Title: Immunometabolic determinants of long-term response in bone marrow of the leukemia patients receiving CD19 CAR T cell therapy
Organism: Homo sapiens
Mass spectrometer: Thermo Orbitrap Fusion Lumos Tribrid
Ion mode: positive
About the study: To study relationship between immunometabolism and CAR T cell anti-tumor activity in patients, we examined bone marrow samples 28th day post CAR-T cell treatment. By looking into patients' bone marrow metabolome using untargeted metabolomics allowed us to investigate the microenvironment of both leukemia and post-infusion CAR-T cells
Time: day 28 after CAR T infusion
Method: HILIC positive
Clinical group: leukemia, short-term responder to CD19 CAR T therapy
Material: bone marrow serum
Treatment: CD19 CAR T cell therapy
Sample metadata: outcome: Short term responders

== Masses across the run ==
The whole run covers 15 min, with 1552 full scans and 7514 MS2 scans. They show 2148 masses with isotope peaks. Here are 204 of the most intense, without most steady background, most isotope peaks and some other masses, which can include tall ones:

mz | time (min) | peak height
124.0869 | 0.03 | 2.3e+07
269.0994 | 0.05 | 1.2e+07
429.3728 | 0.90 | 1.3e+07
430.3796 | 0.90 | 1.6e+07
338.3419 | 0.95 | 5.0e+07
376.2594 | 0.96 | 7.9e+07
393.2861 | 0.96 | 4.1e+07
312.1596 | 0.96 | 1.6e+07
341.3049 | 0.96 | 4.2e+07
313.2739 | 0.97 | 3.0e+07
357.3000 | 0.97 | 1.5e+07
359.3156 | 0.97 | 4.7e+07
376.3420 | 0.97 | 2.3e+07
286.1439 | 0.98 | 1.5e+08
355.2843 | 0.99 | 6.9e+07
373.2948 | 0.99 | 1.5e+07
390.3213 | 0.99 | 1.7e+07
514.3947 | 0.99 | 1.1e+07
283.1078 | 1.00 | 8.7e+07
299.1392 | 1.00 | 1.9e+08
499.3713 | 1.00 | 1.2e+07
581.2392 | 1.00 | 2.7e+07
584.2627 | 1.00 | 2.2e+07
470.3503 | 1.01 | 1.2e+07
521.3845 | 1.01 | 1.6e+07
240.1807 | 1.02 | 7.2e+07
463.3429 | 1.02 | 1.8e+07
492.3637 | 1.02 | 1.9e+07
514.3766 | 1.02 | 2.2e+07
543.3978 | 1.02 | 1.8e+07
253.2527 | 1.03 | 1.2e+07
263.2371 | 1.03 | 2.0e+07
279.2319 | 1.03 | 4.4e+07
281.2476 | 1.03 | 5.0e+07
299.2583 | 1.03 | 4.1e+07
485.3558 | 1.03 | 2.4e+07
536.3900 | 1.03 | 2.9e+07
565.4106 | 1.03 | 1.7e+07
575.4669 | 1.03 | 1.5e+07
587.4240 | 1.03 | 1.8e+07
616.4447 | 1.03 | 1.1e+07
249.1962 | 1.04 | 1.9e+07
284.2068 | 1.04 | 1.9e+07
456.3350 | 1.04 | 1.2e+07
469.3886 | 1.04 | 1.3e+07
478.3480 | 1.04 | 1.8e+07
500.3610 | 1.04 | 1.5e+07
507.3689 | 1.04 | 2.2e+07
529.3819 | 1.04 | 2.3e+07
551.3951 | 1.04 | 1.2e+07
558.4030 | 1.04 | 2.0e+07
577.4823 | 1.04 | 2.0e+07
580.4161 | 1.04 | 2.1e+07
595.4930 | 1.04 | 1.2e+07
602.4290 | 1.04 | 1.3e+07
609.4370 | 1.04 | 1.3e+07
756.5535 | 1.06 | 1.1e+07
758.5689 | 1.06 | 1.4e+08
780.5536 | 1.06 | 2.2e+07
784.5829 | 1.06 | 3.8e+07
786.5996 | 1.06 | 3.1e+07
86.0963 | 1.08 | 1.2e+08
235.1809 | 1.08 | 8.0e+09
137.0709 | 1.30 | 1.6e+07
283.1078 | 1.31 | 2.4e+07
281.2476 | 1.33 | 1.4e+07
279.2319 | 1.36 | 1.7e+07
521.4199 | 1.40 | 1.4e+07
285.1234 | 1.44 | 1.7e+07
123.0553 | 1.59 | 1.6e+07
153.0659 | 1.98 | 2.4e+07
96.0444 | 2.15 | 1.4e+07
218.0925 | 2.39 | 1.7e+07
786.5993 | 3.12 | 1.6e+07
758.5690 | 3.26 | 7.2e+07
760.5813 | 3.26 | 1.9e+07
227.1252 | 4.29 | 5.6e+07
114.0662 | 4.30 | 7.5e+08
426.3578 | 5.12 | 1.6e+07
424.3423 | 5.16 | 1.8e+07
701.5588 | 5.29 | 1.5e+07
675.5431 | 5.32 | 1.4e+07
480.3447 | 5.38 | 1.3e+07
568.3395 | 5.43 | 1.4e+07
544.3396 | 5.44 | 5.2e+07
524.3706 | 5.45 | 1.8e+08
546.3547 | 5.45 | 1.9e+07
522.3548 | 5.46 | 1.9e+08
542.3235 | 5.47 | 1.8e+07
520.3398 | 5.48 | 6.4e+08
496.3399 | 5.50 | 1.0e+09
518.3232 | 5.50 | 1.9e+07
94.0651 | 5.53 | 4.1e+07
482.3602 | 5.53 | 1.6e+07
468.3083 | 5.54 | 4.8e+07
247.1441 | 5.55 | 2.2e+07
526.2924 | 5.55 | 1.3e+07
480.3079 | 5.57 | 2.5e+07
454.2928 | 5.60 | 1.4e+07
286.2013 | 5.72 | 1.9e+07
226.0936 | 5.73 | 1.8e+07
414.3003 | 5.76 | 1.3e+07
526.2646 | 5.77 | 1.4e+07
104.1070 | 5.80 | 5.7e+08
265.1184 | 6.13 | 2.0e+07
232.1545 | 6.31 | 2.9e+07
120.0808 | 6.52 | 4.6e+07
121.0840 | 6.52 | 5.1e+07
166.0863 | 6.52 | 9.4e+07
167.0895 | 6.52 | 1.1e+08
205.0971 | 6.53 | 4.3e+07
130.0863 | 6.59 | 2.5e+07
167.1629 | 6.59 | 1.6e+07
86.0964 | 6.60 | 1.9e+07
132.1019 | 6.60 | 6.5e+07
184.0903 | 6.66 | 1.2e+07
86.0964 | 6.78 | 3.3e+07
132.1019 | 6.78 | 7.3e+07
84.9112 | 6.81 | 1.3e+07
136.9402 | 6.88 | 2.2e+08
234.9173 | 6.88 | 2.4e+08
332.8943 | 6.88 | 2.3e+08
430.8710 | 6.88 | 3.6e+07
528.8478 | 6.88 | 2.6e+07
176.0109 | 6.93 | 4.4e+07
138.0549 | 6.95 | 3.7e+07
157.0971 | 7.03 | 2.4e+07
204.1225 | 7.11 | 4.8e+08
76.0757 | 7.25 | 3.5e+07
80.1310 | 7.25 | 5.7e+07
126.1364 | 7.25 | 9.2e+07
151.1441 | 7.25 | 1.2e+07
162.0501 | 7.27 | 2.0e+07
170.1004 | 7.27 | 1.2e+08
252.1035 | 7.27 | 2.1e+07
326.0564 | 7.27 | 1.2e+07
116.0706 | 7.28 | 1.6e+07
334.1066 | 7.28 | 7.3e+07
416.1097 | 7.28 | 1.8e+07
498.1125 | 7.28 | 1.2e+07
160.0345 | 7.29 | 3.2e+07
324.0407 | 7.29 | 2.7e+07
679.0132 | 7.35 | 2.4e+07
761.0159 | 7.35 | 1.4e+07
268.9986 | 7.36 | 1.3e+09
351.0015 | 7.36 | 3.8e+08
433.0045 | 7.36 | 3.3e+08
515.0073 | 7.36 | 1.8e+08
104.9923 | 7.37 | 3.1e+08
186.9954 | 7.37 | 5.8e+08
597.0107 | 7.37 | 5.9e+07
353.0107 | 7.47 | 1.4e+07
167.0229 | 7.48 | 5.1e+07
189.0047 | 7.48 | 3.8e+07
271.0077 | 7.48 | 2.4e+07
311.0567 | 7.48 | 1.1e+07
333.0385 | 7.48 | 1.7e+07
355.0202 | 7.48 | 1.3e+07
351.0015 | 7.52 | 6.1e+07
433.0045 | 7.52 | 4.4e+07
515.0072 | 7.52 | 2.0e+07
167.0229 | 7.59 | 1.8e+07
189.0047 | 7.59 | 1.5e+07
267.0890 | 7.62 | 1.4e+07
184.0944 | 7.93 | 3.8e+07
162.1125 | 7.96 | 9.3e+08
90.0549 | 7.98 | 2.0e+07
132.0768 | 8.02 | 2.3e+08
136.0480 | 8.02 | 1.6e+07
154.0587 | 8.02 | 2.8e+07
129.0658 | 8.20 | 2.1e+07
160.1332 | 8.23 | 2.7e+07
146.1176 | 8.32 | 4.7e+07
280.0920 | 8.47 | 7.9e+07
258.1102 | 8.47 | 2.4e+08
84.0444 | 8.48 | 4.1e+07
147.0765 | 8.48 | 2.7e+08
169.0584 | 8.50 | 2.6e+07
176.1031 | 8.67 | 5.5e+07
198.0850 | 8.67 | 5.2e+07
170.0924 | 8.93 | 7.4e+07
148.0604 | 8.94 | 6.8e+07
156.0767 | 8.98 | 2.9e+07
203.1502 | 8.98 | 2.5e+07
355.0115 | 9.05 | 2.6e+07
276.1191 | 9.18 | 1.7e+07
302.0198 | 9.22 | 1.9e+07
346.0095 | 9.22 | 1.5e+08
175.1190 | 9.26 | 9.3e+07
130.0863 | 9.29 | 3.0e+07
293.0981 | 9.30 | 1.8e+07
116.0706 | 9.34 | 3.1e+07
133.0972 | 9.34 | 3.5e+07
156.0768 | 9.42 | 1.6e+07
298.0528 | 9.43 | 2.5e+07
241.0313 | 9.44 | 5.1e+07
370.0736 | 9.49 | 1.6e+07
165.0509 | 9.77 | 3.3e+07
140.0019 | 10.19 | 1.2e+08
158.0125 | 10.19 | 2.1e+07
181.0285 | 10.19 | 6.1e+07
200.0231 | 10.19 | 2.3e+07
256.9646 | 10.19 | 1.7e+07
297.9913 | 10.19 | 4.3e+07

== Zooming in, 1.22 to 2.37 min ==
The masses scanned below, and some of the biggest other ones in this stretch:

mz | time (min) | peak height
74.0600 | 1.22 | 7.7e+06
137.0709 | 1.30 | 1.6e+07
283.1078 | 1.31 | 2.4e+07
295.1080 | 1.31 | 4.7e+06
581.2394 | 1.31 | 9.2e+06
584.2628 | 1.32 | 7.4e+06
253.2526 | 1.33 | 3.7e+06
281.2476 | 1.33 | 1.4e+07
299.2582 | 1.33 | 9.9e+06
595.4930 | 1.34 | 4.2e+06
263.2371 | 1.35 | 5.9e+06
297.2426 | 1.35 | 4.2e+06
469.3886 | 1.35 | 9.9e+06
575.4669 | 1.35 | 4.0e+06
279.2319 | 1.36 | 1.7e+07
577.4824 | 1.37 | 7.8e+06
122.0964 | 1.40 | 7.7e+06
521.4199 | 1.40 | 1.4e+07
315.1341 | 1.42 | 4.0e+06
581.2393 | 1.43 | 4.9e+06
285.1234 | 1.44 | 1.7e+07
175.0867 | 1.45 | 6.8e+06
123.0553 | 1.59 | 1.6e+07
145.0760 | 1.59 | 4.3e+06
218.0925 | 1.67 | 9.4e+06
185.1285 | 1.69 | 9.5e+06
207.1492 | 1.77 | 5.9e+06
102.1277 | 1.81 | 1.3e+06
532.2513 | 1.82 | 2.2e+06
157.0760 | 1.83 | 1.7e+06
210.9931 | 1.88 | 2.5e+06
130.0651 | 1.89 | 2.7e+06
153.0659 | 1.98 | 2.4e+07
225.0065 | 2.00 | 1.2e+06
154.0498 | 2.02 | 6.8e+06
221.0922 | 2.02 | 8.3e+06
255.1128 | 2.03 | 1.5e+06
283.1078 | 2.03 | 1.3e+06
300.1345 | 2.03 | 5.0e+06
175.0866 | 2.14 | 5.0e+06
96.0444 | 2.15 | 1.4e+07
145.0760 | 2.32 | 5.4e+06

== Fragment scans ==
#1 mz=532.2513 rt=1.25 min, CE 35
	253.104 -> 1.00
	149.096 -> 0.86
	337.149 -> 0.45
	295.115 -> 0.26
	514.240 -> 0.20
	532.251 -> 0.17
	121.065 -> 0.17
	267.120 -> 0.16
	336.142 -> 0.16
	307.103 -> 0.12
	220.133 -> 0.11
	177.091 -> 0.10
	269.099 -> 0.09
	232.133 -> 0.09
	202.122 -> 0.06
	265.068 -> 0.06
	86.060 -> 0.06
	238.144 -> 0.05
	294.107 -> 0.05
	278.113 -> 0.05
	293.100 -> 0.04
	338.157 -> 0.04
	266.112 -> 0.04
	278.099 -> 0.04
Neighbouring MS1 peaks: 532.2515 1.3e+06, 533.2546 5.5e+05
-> Fragments with one fitting formula: 149.096 C10H13O+, 121.065 C8H9O+, 86.060 C4H8NO+.

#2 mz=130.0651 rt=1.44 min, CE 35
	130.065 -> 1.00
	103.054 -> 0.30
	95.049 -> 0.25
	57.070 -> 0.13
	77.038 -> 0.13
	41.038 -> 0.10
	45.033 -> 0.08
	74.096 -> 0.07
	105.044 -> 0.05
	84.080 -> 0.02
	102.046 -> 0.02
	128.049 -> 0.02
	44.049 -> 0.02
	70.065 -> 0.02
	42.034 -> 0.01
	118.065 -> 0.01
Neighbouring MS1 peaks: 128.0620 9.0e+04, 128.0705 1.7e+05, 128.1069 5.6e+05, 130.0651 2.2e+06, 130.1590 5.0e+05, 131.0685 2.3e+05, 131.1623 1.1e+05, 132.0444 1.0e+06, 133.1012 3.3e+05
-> Ion formula C9H8N+; adduct and structure open.

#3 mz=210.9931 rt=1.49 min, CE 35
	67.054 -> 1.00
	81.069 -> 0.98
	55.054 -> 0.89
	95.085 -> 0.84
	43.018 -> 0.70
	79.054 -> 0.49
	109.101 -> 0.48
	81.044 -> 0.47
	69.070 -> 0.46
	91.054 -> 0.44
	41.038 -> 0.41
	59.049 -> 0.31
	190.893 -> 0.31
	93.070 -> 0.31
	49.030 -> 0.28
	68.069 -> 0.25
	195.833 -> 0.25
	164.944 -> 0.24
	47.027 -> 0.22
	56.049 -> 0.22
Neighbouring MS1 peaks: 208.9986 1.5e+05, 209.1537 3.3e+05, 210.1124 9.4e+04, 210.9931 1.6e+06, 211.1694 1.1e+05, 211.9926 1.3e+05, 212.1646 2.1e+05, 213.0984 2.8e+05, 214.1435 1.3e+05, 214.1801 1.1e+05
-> Unknown.

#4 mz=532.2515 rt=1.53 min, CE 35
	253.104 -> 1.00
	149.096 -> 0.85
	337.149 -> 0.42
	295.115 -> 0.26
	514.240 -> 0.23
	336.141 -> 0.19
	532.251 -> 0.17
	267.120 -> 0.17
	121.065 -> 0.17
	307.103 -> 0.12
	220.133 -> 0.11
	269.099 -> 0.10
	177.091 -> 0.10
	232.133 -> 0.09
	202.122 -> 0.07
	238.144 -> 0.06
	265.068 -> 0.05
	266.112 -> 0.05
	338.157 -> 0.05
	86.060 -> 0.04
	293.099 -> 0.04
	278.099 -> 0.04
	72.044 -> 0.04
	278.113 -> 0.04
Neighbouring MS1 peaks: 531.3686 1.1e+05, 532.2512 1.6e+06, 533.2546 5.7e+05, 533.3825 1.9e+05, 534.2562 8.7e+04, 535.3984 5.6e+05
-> Candidate ion formulas, none certain: C26H39NNaO9+, score 0.85. Top candidate: [M+Na]+ of C26H39NO9. Under C26H39NNaO9+: fragment formulas: 514.240 C26H37NNaO8+, 338.157 C15H25NNaO6+, 337.149 C14H25O9+, 336.141 C15H23NNaO6+, 295.115 C13H20NaO6+, 293.099 C13H18NaO6+, 278.099 C12H17NNaO5+, 269.099 C11H18NaO6+, 267.120 C12H20NaO5+, 265.068 C11H14NaO6+, 253.104 C11H18NaO5+, 238.144 C13H20NO3+, 232.133 C14H18NO2+, 220.133 C13H18NO2+, 202.122 C13H16NO+, 177.091 C11H13O2+, 149.096 C10H13O+, 121.065 C8H9O+, 86.060 C4H8NO+, 72.044 C3H6NO+. Mass differences fit H2O to 514.240.

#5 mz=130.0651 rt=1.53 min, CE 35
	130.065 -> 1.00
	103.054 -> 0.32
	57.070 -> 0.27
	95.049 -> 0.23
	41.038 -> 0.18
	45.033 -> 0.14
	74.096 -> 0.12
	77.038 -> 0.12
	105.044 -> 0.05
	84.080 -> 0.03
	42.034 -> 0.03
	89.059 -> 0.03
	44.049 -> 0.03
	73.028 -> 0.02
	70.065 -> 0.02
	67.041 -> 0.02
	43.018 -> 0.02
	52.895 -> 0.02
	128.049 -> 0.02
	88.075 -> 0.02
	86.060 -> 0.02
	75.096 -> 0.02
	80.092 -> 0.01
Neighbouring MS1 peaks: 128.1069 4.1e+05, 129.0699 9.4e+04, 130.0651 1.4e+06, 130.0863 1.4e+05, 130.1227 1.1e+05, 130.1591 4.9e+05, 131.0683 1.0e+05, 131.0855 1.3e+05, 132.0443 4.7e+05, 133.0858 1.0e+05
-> Ion formula C9H8N+; adduct and structure open.

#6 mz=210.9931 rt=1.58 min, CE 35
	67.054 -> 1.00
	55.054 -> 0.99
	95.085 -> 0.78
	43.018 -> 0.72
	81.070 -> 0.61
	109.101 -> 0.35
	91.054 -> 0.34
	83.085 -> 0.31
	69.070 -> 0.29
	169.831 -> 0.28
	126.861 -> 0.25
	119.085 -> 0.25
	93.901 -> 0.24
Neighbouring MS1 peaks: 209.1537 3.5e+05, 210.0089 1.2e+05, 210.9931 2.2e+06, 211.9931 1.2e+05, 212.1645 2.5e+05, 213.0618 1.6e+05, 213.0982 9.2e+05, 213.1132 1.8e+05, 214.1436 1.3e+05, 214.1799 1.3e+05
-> No confident match or formula.

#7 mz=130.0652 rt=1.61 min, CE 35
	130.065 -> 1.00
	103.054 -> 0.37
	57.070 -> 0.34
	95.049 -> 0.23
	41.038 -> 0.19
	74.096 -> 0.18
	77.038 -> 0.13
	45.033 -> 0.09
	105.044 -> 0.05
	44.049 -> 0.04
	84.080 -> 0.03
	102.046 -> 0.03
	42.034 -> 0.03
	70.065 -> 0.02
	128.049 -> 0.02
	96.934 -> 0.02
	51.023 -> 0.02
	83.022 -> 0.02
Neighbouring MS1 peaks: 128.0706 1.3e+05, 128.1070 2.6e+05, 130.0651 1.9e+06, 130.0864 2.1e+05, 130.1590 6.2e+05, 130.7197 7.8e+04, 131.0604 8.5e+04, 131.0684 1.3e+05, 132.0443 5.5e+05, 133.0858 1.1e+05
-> Ion formula C9H8N+; adduct and structure open.

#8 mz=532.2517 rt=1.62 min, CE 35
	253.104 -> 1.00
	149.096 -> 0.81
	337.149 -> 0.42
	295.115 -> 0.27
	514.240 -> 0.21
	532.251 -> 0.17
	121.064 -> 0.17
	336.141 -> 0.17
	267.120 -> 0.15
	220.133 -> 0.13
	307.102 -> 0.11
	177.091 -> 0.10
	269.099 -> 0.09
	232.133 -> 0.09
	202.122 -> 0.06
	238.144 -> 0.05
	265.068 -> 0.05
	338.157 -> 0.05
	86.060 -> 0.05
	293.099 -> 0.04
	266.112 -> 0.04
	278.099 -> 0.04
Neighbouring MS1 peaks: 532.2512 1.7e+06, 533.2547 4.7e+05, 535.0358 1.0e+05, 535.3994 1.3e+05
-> Candidate ion formulas, none certain: C26H39NNaO9+, score 0.83. Top candidate: [M+Na]+ of C26H39NO9. Under C26H39NNaO9+: assigned product ions: 514.240 C26H37NNaO8+, 338.157 C15H25NNaO6+, 337.149 C14H25O9+, 336.141 C15H23NNaO6+, 295.115 C13H20NaO6+, 293.099 C13H18NaO6+, 278.099 C12H17NNaO5+, 269.099 C11H18NaO6+, 267.120 C12H20NaO5+, 265.068 C11H14NaO6+, 253.104 C11H18NaO5+, 238.144 C13H20NO3+, 232.133 C14H18NO2+, 220.133 C13H18NO2+, 202.122 C13H16NO+, 177.091 C11H13O2+, 149.096 C10H13O+, 121.064 C8H9O+, 86.060 C4H8NO+. Mass differences fit H2O to 514.240.

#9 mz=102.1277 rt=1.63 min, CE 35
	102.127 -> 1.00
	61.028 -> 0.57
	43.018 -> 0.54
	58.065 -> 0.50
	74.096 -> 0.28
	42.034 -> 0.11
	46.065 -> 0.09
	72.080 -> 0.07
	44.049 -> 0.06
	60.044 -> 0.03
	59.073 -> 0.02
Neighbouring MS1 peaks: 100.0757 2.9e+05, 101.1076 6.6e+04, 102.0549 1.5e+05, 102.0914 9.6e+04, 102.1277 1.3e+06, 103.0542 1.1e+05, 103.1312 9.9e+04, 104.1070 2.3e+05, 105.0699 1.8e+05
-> Ion formula C6H16N+; adduct and structure open.

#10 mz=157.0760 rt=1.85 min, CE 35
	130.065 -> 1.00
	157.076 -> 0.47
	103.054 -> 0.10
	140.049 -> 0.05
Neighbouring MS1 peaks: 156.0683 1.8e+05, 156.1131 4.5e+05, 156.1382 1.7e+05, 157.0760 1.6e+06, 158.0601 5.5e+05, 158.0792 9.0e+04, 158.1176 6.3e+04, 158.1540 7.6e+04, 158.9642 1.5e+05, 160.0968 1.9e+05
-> Ion formula C10H9N2+; adduct and structure open. Possibly formed in the source.
Assigned peaks:
  157.076: C10H9N2+ (precursor)
  140.049: C10H6N+ (NH3 lost)
  130.065: C9H8N+ (HCN lost)
  103.054: C8H7+ (C2H2N2 lost)

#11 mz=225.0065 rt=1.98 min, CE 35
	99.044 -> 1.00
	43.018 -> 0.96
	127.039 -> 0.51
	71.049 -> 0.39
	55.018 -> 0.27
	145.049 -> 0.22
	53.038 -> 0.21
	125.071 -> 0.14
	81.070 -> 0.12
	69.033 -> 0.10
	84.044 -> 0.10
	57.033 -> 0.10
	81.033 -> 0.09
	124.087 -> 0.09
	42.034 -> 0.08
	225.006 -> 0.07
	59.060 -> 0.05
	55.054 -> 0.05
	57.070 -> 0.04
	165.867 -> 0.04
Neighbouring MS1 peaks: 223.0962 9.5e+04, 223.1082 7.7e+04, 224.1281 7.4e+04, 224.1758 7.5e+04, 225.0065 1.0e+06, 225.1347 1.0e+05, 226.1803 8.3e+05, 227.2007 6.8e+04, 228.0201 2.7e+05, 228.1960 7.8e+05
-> Candidate ion formulas, none certain: C6H9O7S+, score 0.52. Top candidate: [M+H]+ of C6H8O7S. Under C6H9O7S+: assigned product ions: 145.049 C6H9O4+, 127.039 C6H7O3+, 99.044 C5H7O2+, 81.033 C5H5O+, 71.049 C4H7O+, 69.033 C4H5O+, 57.070 C4H9+, 57.033 C3H5O+, 55.054 C4H7+, 55.018 C3H3O+, 53.038 C4H5+, 43.018 C2H3O+. Mass differences fit SO3 to 145.049.

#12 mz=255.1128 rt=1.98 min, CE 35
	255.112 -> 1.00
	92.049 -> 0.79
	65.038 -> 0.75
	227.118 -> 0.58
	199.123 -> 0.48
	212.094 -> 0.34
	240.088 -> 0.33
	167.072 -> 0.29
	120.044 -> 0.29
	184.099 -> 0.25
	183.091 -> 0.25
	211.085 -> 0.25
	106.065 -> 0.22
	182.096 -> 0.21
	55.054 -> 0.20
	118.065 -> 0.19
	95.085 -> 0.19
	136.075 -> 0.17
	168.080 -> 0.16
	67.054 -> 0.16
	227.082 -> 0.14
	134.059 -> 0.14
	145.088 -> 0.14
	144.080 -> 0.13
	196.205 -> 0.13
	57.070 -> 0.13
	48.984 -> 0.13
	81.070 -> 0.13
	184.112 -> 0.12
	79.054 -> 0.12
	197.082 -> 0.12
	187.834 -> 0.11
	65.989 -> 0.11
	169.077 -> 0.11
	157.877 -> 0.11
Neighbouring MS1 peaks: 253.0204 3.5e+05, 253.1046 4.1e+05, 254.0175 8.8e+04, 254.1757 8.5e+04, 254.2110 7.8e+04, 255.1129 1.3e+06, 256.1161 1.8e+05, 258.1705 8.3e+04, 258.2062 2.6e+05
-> Ion formula C15H15N2O2+; adduct and structure open.
Assigned peaks:
  255.112: C15H15N2O2+ (precursor)
  240.088: C14H12N2O2+•
  227.118: C14H15N2O+ (CO lost)
  227.082: C13H11N2O2+ (C2H4 lost)
  212.094: C13H12N2O+•
  211.085: C13H11N2O+ (C2H4O lost)
  199.123: C13H15N2+ (C2O2 lost)
  197.082: C13H11NO+•
  184.112: C13H14N+ (C2HNO2 lost)
  184.099: C12H12N2+•
  183.091: C12H11N2+ (C3H4O2 lost)
  182.096: C13H12N+ (C2H3NO2 lost)
  168.080: C12H10N+ (C3H5NO2 lost)
  167.072: C12H9N+•
  145.088: C10H11N+•
  144.080: C10H10N+
  136.075: C8H10NO+
  134.059: C8H8NO+
  120.044: C7H6NO+
  118.065: C8H8N+
  106.065: C7H8N+
  95.085: C7H11+
  92.049: C6H6N+
  81.070: C6H9+
  79.054: C6H7+
  67.054: C5H7+
  65.038: C5H5+
  57.070: C4H9+
  55.054: C4H7+

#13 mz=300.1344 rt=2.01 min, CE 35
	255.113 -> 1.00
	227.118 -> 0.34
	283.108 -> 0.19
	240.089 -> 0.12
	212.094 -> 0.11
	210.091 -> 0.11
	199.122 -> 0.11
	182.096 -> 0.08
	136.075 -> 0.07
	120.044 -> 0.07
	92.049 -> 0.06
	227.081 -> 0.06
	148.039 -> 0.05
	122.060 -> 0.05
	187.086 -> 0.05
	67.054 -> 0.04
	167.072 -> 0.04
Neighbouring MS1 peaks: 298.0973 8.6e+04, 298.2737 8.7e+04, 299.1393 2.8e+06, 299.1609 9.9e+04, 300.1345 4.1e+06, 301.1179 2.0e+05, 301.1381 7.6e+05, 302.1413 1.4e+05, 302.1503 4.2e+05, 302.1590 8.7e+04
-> Ion formula C16H18N3O3+; adduct and structure open.
Assigned peaks:
  283.108: C16H15N2O3+ (NH3 lost)
  255.113: C15H15N2O2+ (CH3NO lost)
  240.089: C14H12N2O2+•
  227.118: C14H15N2O+ (C2H3NO2 lost)
  227.081: C13H11N2O2+ (C3H7NO lost)
  212.094: C13H12N2O+•
  210.091: C14H12NO+ (C2H6N2O2 lost)
  199.122: C13H15N2+
  187.086: C11H11N2O+
  182.096: C13H12N+
  148.039: C8H6NO2+
  136.075: C8H10NO+
  122.060: C7H8NO+
  120.044: C7H6NO+
  92.049: C6H6N+
  67.054: C5H7+

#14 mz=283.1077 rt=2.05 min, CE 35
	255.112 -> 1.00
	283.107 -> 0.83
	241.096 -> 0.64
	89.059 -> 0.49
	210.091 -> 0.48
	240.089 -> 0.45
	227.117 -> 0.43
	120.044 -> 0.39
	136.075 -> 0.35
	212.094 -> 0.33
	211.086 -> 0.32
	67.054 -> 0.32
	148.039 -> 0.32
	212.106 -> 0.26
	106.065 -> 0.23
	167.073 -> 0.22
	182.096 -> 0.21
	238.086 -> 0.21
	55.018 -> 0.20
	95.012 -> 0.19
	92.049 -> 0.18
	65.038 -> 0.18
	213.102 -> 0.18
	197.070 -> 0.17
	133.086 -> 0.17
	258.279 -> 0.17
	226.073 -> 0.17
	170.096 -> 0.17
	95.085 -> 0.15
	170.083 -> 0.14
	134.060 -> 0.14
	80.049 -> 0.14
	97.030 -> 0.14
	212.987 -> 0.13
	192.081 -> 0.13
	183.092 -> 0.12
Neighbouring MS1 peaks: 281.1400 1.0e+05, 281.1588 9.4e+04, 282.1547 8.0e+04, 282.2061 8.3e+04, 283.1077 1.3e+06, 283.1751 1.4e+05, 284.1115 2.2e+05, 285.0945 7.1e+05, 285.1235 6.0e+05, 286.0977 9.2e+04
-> Appears at about the same time as scan 13, whose fragments include this mass, so it may be a piece formed before the scan. Without that clue: C16H15N2O3+; most likely C16H14N2O3 as [M+H]+. No structure assigned.
Assigned peaks:
  283.107: C16H15N2O3+ (precursor)
  255.112: C15H15N2O2+ (CO lost)
  241.096: C14H13N2O2+ (C2H2O lost)
  240.089: C14H12N2O2+•
  238.086: C15H12NO2+ (CH3NO lost)
  227.117: C14H15N2O+ (C2O2 lost)
  226.073: C13H10N2O2+•
  213.102: C13H13N2O+ (C3H2O2 lost)
  212.106: C14H14NO+ (C2HNO2 lost)
  212.094: C13H12N2O+•
  211.086: C13H11N2O+ (C3H4O2 lost)
  210.091: C14H12NO+ (C2H3NO2 lost)
  197.070: C12H9N2O+ (C4H6O2 lost)
  192.081: C14H10N+ (C2H5NO3 lost)
  183.092: C12H11N2+
  182.096: C13H12N+
  170.096: C12H12N+
  170.083: C11H10N2+•
  167.073: C12H9N+•
  148.039: C8H6NO2+
  136.075: C8H10NO+
  134.060: C8H8NO+
  120.044: C7H6NO+
  106.065: C7H8N+
  95.012: C5H3O2+
  92.049: C6H6N+
  80.049: C5H6N+
  67.054: C5H7+
  65.038: C5H5+
  55.018: C3H3O+

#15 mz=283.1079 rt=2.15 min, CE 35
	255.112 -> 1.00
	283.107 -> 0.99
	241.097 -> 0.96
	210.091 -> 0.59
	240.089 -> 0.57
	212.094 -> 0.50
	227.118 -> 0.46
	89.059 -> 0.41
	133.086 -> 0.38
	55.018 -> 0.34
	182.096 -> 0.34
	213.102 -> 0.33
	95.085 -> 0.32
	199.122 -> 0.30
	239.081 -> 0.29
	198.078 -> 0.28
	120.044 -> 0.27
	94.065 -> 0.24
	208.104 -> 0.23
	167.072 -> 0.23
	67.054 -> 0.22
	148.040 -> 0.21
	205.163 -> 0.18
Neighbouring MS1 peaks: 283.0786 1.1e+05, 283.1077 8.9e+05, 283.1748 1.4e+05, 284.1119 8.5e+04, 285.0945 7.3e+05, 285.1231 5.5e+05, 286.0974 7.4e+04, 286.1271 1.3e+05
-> Elutes with scan 13, whose fragments include this mass, so it may be a piece formed before the scan. Without that clue: Ion formula C16H15N2O3+; adduct and structure open. A better scan would help confirm this.
Assigned peaks:
  283.107: C16H15N2O3+ (precursor)
  255.112: C15H15N2O2+ (CO lost)
  241.097: C14H13N2O2+ (C2H2O lost)
  240.089: C14H12N2O2+•
  239.081: C14H11N2O2+ (C2H4O lost)
  213.102: C13H13N2O+ (C3H2O2 lost)
  212.094: C13H12N2O+•
  210.091: C14H12NO+ (C2H3NO2 lost)
  199.122: C13H15N2+ (C3O3 lost)
  198.078: C12H10N2O+•
  182.096: C13H12N+
  167.072: C12H9N+•
  148.040: C8H6NO2+
  120.044: C7H6NO+
  94.065: C6H8N+
  67.054: C5H7+
  55.018: C3H3O+
Structure candidates for C16H14N2O3 [M+H]+, most likely first:
  Deoxynybomycin, Cc1cc(=O)n(C)c2c3c4c(cc12)c(C)cc(=O)n4CO3: 0.11
  C=C1c2c(C)cc(=O)[nH]c2C(=O)c2[nH]c(=O)cc(CC)c21: 0.05
  something else: 0.84

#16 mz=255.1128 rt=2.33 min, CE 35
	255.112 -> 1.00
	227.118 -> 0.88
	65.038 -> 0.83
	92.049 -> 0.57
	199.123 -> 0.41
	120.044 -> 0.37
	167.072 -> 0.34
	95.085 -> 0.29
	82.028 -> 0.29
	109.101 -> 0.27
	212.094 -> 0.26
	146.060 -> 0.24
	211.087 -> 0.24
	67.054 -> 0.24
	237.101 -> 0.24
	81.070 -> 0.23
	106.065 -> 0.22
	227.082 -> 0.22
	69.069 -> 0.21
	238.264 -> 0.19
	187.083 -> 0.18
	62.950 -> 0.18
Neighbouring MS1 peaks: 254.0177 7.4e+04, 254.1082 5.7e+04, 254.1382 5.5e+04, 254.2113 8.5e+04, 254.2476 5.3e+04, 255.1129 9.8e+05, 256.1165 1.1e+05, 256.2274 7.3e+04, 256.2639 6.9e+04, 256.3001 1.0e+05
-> This mass peaks at the same time as that of scan 14, whose fragments include this mass, so it may be a piece formed before the scan. Without that clue: Ion formula probably C15H15N2O2+.
Assigned peaks:
  255.112: C15H15N2O2+ (precursor)
  237.101: C15H13N2O+ (H2O lost)
  227.118: C14H15N2O+ (CO lost)
  227.082: C13H11N2O2+ (C2H4 lost)
  212.094: C13H12N2O+•
  211.087: C13H11N2O+ (C2H4O lost)
  199.123: C13H15N2+ (C2O2 lost)
  167.072: C12H9N+•
  146.060: C9H8NO+
  120.044: C7H6NO+
  106.065: C7H8N+
  95.085: C7H11+
  92.049: C6H6N+
  82.028: C4H4NO+
  81.070: C6H9+
  69.069: C5H9+
  67.054: C5H7+
  65.038: C5H5+

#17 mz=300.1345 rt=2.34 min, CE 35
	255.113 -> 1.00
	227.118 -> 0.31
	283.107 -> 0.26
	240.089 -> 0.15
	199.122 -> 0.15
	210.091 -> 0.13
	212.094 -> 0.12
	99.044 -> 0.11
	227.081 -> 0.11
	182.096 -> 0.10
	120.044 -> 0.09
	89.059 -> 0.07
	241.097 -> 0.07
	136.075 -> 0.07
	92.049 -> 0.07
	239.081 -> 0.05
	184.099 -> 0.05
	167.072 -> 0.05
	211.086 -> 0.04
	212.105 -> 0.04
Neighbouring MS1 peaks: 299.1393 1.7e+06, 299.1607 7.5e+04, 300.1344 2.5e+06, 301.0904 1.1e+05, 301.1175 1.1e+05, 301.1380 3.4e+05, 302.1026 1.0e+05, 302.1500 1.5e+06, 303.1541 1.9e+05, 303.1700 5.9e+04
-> This mass peaks at the same time as that of scan 14, and the two masses fit one molecule, C16H14N2O3, as [M+H]+ there and [M+NH4]+ here. The ion is then C16H18N3O3+.
Assigned peaks:
  283.107: C16H15N2O3+ (NH3 lost)
  255.113: C15H15N2O2+ (CH3NO lost)
  241.097: C14H13N2O2+ (C2H5NO lost)
  240.089: C14H12N2O2+•
  239.081: C14H11N2O2+ (C2H7NO lost)
  227.118: C14H15N2O+ (C2H3NO2 lost)
  227.081: C13H11N2O2+ (C3H7NO lost)
  212.094: C13H12N2O+•
  211.086: C13H11N2O+ (C3H7NO2 lost)
  210.091: C14H12NO+ (C2H6N2O2 lost)
  199.122: C13H15N2+
  182.096: C13H12N+
  136.075: C8H10NO+
  120.044: C7H6NO+
  99.044: C5H7O2+
  92.049: C6H6N+

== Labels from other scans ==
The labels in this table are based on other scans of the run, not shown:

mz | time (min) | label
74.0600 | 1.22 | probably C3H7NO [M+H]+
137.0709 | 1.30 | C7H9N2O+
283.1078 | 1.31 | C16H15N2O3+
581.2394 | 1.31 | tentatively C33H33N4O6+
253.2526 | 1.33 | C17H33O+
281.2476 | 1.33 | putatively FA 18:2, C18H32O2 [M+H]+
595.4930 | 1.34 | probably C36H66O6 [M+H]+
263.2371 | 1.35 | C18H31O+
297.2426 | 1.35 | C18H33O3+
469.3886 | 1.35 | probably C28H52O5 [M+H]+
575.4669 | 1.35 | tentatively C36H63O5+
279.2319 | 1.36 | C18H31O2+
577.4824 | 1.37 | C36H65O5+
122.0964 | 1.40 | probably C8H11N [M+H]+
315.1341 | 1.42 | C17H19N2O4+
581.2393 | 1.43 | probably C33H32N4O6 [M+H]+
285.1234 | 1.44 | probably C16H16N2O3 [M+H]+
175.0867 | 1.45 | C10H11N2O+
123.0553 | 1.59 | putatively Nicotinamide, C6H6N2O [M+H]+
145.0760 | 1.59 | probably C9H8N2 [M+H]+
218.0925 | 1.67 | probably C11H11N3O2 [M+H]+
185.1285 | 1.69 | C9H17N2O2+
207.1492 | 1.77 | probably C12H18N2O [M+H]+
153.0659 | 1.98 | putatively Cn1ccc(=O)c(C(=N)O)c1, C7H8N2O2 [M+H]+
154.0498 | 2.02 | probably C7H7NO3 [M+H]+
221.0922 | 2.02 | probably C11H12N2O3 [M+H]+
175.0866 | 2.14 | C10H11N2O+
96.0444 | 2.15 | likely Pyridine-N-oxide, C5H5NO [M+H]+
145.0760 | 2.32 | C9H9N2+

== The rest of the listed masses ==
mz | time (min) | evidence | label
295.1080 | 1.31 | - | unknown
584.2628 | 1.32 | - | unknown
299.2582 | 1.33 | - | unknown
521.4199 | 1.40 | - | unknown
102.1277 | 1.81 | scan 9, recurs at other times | probably C6H16N+ (perhaps background, or a peak's tail)
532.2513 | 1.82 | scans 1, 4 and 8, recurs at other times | unknown (perhaps background, or a peak's tail)
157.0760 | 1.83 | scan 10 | C10H9N2+
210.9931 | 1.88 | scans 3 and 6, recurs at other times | unknown (perhaps background, or a peak's tail)
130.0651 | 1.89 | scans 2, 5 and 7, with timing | C9H8N+, probably an in-source fragment of the molecule that gives 157.0760 (C10H9N2+)
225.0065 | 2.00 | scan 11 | unknown
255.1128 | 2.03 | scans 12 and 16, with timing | C15H15N2O2+, probably an in-source fragment of the molecule that gives 283.1078 (C16H14N2O3)
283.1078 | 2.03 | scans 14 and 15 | probably C16H14N2O3 [M+H]+
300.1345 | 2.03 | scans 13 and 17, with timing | probably [M+NH4]+ of the molecule that gives 283.1078 (C16H14N2O3)

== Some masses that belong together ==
- At 2.03 min, 3 masses probably come from one molecule, C16H14N2O3: 283.1078 [M+H]+, 300.1345 [M+NH4]+ and 255.1128 fragment.